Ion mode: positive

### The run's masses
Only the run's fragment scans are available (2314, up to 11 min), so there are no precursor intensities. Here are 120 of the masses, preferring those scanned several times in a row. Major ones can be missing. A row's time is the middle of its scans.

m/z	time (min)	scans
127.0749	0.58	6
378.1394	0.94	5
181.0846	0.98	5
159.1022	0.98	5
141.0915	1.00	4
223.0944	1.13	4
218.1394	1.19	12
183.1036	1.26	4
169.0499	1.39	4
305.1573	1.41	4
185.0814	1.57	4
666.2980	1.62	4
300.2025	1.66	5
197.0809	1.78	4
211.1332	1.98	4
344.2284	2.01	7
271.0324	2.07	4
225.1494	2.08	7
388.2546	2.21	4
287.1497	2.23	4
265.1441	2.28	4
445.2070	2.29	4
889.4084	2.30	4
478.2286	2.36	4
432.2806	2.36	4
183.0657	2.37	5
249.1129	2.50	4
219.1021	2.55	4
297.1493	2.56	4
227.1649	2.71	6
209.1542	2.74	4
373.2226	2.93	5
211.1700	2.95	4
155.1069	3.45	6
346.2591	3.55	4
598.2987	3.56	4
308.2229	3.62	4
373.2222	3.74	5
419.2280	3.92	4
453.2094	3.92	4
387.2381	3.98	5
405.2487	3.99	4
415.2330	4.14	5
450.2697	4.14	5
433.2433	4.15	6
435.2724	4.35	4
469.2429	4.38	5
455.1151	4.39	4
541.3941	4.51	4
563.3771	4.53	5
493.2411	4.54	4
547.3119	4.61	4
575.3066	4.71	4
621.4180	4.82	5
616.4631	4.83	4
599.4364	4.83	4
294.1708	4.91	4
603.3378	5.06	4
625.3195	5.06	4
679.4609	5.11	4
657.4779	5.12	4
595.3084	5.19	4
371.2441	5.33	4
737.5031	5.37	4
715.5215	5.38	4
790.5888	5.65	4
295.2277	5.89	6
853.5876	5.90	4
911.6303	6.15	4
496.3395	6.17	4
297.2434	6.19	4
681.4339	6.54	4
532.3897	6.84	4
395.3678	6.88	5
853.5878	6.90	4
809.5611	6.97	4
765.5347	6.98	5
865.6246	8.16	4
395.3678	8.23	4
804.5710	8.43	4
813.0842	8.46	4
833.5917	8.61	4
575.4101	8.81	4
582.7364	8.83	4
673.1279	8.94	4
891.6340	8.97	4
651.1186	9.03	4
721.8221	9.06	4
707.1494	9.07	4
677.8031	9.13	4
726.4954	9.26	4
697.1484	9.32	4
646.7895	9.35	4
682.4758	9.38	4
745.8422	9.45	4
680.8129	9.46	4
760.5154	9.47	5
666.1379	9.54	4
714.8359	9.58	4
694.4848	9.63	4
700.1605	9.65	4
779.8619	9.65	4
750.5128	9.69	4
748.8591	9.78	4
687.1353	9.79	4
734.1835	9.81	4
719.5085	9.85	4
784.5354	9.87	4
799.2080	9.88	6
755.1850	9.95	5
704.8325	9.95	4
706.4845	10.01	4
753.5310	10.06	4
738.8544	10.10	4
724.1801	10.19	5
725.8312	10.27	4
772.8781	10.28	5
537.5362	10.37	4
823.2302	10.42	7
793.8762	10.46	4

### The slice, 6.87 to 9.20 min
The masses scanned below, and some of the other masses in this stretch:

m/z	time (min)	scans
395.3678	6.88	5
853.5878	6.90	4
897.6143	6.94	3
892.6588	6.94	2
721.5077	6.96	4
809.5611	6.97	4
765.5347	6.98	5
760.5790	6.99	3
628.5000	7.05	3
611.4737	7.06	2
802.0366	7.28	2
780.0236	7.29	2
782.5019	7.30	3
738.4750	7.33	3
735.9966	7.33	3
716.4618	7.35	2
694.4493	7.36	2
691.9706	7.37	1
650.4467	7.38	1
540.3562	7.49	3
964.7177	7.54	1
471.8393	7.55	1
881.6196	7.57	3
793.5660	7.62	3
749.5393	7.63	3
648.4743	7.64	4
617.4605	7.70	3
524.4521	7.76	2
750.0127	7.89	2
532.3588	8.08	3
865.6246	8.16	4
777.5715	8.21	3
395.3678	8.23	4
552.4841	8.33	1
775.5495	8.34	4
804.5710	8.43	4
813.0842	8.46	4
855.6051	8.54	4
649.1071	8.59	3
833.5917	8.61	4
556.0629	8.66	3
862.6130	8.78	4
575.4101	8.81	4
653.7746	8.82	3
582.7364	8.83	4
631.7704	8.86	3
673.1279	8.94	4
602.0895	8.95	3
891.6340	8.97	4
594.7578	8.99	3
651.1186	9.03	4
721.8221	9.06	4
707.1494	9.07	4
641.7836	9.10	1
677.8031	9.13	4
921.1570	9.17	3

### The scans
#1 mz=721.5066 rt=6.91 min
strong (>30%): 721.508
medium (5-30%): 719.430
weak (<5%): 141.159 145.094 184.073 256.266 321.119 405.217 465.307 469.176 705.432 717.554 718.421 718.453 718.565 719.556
Ion formula probably C36H74NaO12+. Another ion of the same compound would help confirm this.

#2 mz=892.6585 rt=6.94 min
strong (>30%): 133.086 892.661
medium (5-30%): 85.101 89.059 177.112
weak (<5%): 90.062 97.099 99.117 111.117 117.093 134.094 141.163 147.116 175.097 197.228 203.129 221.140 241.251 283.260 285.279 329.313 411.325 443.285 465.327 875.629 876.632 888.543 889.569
[M+NH4]+ of C44H90O16; a weak lead is CCCCCCCCCCCCCCOCCOCCOCCOCCOCCOCCOCCOCCOCCOCCOCCOCCOCCOCCOCCO or something close to it.
Annotated peaks: 85.101: C6H13+; 99.117: C7H15+; 111.117: C8H15+; 133.086: C6H13O3+; 141.163: C10H21+; 175.097: C8H15O4+; 177.112: C8H17O4+; 285.279: C18H37O2+; 411.325: C28H43O2+; 443.285: C20H43O10+; 875.629: C44H91O16+; 892.661: precursor
Candidates for C44H90O16 [M+NH4]+, with the chance of each: 0.32 CCCCCCCCCCCCCCOCCOCCOCCOCCOCCOCCOCCOCCOCCOCCOCCOCCOCCOCCOCCO; 0.68 other

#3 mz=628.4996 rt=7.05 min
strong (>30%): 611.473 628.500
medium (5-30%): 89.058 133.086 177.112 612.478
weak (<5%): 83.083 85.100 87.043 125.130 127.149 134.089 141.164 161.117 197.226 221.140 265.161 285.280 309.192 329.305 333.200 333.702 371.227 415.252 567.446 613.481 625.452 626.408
C32H70NO10+; most likely C32H66O10 as [M+NH4]+. No structure assigned. Class: Organooxygen compounds.
Annotated peaks: 127.149: C9H19+; 133.086: C6H13O3+; 141.164: C10H21+; 177.112: C8H17O4+; 197.226: C14H29+; 329.305: C20H41O3+; 415.252: C18H39O10+; 567.446: C30H63O9+; 611.473: C32H67O10+; 628.500: precursor
Candidates for C32H66O10 [M+NH4]+, with the chance of each: 0.47 CCCCCCCCCCCCCCOCCOCCOCCOCCOCCOCCOCCOCCOCCO; 0.53 other

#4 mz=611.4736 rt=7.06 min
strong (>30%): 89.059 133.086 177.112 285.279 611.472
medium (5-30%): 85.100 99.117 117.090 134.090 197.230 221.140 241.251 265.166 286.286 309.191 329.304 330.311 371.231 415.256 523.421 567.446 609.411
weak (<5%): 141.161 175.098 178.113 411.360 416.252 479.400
Comes out with scan 3, and the two masses fit one molecule, C32H66O10, as [M+NH4]+ there and [M+H]+ here. Likely CCCCCCCCCCCCCCOCCOCCOCCOCCOCCOCCOCCOCCOCCO or a close isomer (C32H66O10, [M+H]+). Class: Organooxygen compounds.
Annotated peaks: 89.059: C4H9O2+; 99.117: C7H15+; 117.090: C6H13O2+; 133.086: C6H13O3+; 177.112: C8H17O4+; 285.279: C18H37O2+; 309.191: C14H29O7+; 329.304: C20H41O3+; 523.421: C28H59O8+; 567.446: C30H63O9+; 611.472: precursor

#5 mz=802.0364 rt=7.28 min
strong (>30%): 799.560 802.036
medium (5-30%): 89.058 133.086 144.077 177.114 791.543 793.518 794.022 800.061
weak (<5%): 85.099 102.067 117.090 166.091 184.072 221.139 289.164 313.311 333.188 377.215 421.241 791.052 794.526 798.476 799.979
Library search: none. No formula scored well. By mass alone: 144.077 C5H10N3O2+, 133.086 C6H13O3+. Possible markers: 133.086 (polyethylene glycol unit).

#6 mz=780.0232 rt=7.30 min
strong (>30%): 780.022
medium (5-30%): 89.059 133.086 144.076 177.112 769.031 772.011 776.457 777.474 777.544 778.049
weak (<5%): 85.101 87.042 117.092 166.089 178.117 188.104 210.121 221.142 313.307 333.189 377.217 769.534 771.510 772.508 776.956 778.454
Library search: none. No formula scored well. By mass alone: 144.076 C5H10N3O2+, 133.086 C6H13O3+, 85.101 C6H13+. Possible markers: 133.086 (polyethylene glycol unit).

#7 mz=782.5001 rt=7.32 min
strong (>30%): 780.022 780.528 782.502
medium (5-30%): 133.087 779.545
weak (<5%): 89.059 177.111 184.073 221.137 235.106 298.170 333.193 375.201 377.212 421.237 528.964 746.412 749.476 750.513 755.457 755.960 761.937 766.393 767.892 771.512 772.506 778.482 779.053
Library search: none. No formula scored well. By mass alone: 133.087 C6H13O3+, 89.059 C4H9O2+. Possible markers: 133.087 (polyethylene glycol unit).

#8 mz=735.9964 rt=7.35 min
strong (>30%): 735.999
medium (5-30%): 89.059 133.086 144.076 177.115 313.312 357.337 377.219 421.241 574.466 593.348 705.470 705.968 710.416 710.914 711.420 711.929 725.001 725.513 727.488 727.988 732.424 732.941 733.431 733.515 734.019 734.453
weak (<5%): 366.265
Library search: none. No formula scored well. By mass alone: 144.076 C5H10N3O2+, 133.086 C6H13O3+. Possible markers: 133.086 (polyethylene glycol unit).

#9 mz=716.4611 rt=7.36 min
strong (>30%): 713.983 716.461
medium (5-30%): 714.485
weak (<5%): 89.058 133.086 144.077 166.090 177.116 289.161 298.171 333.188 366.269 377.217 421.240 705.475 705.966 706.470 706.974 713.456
Ion formula probably C34H70NO12S+. This scan alone may not settle the call.

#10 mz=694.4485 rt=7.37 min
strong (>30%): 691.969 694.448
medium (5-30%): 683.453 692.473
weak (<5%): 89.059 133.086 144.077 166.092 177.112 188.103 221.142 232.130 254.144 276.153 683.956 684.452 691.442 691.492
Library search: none. No formula scored well. By mass alone: 133.086 C6H13O3+, 89.059 C4H9O2+.

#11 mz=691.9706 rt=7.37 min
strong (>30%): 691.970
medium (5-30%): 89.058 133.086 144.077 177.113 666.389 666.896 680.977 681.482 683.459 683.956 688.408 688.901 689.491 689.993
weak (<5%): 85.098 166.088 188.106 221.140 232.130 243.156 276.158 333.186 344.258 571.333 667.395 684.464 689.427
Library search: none. No formula scored well. By mass alone: 144.077 C5H10N3O2+, 133.086 C6H13O3+. Possible markers: 133.086 (polyethylene glycol unit).

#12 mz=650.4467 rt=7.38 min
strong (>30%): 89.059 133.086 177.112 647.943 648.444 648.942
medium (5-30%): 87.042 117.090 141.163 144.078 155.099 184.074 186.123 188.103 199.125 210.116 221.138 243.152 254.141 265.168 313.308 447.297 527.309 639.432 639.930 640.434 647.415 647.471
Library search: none. No formula scored well. By mass alone: 141.163 C10H21+, 133.086 C6H13O3+. Possible markers: 133.086 (polyethylene glycol unit).

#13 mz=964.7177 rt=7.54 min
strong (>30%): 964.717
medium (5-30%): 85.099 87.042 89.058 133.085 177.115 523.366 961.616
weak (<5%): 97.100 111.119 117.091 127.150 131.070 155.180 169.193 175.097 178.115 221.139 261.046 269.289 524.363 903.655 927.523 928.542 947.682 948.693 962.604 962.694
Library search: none. No formula scored well. By mass alone: 155.180 C11H23+, 117.091 C6H13O2+.

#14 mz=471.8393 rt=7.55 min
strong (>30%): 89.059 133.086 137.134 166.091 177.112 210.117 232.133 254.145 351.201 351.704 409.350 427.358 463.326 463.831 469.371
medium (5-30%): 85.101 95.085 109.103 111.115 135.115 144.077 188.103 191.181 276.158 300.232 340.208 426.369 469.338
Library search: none. No formula scored well. By mass alone: 89.059 C4H9O2+, 85.101 C6H13+. Possible markers: 89.059 (polyethylene glycol unit).

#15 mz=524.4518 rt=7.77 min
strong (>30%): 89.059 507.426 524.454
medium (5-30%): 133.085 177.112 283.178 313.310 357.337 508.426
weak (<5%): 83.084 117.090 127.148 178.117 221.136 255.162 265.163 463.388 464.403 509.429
C28H62NO7+; most likely C28H58O7 as [M+NH4]+. No structure assigned.
Annotated peaks: 117.090: C6H13O2+; 507.426: C28H59O7+; 524.454: precursor
Candidates for C28H58O7 [M+NH4]+, with the chance of each: 0.52 CCCCCCCCCCCCCCCCOCCOCCOCCOCCOCCOCCO; 0.48 other

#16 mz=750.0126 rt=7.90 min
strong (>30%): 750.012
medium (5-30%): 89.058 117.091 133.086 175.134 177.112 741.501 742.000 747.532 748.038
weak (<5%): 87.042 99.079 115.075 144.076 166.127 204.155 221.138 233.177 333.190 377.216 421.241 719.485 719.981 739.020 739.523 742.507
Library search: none. No formula scored well. By mass alone: 144.076 C5H10N3O2+, 133.086 C6H13O3+. Possible markers: 133.086 (polyethylene glycol unit).

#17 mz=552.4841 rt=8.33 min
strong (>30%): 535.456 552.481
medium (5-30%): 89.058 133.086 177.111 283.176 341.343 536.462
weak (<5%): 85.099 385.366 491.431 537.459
C30H66NO7+; most likely C30H62O7 as [M+NH4]+. No structure assigned. Class: Organooxygen compounds.
Annotated peaks: 283.176: C12H27O7+; 535.456: C30H63O7+; 552.481: precursor
Candidates for C30H62O7 [M+NH4]+, with the chance of each: 0.49 CCCCCCCCCCCCCCCCCCOCCOCCOCCOCCOCCOCCO; 0.51 other

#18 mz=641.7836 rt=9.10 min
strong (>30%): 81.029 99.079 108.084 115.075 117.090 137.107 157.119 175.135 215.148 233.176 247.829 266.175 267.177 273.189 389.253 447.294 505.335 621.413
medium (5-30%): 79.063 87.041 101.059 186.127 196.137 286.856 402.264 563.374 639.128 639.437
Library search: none. No formula scored well. By mass alone: 137.107 C8H13N2+, 115.075 C6H11O2+.

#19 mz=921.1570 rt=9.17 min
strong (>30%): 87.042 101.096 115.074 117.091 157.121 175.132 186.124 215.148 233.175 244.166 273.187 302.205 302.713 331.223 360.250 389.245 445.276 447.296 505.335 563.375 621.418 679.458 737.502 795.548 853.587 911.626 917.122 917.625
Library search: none. No formula scored well. By mass alone: 117.091 C6H13O2+.

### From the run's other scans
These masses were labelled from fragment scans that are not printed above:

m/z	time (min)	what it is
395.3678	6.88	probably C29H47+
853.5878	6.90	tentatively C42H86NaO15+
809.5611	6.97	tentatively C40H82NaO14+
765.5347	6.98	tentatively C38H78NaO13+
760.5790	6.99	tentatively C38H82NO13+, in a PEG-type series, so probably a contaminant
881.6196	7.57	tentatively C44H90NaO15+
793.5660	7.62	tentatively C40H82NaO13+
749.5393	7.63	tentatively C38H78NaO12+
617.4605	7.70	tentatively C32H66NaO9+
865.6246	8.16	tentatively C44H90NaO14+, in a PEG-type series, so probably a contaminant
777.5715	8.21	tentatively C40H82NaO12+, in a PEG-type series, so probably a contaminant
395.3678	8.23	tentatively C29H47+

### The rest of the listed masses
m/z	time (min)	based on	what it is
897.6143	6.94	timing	probably [M+Na]+ of the molecule that gives 892.6588 (C44H90O16), usually a lab contaminant
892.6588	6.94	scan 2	tentatively CCCCCCCCCCCCCCOCCOCCOCCOCCOCCOCCOCCOCCOCCOCCOCCOCCOCCOCCOCCO or an isomer, C44H90O16 [M+NH4]+, usually a lab contaminant
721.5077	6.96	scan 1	tentatively C36H74NaO12+
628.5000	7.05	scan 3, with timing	probably [M+NH4]+ of the molecule that gives 611.4737 (likely CCCCCCCCCCCCCCOCCOCCOCCOCCOCCOCCOCCOCCOCCO or an isomer), usually a lab contaminant
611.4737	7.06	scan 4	likely CCCCCCCCCCCCCCOCCOCCOCCOCCOCCOCCOCCOCCOCCO or an isomer, C32H66O10 [M+H]+, usually a lab contaminant
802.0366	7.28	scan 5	unlabelled
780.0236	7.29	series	likely an ethoxylated polymer, one of a series 44.026 Da apart in neutral mass
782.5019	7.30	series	likely an ethoxylated polymer, one of a series 44.026 Da apart in neutral mass
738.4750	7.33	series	likely an ethoxylated polymer, one of a series 44.026 Da apart in neutral mass
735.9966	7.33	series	likely an ethoxylated polymer, one of a series 44.026 Da apart in neutral mass
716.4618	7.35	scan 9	tentatively C34H70NO12S+, in a PEG-type series, so probably a contaminant
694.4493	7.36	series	likely an ethoxylated polymer, one of a series 44.026 Da apart in neutral mass
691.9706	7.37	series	likely an ethoxylated polymer, one of a series 44.026 Da apart in neutral mass
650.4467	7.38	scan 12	unlabelled
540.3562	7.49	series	likely an ethoxylated polymer, one of a series 44.026 Da apart in neutral mass
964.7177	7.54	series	likely an ethoxylated polymer, one of a series 44.026 Da apart in neutral mass
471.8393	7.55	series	likely an ethoxylated polymer, one of a series 44.026 Da apart in neutral mass
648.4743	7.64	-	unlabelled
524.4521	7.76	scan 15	probably C28H58O7 [M+NH4]+, in a PEG-type series, so probably a contaminant
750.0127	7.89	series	likely an ethoxylated polymer, one of a series 44.026 Da apart in neutral mass
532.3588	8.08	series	likely an ethoxylated polymer, one of a series 44.026 Da apart in neutral mass
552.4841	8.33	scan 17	probably C30H62O7 [M+NH4]+, in a PEG-type series, so probably a contaminant
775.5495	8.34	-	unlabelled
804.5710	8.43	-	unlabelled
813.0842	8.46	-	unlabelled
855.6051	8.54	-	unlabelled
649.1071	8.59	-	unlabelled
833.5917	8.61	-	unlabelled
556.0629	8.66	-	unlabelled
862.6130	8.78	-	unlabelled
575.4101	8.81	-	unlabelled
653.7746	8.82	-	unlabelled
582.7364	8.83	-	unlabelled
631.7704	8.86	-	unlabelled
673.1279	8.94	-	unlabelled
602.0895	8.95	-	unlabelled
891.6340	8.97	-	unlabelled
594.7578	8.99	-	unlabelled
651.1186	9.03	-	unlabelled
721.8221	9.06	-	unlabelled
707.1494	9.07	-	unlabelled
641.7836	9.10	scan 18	unlabelled
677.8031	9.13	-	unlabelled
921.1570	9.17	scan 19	unlabelled

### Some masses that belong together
- At 6.94 min, 2 masses probably come from one molecule, tentatively CCCCCCCCCCCCCCOCCOCCOCCOCCOCCOCCOCCOCCOCCOCCOCCOCCOCCOCCOCCO or an isomer (C44H90O16), usually a lab contaminant: 892.6588 [M+NH4]+ and 897.6143 [M+Na]+.
- At 7.06 min, 2 masses probably come from one molecule, likely CCCCCCCCCCCCCCOCCOCCOCCOCCOCCOCCOCCOCCOCCO or an isomer (C32H66O10), usually a lab contaminant: 611.4737 [M+H]+ and 628.5000 [M+NH4]+.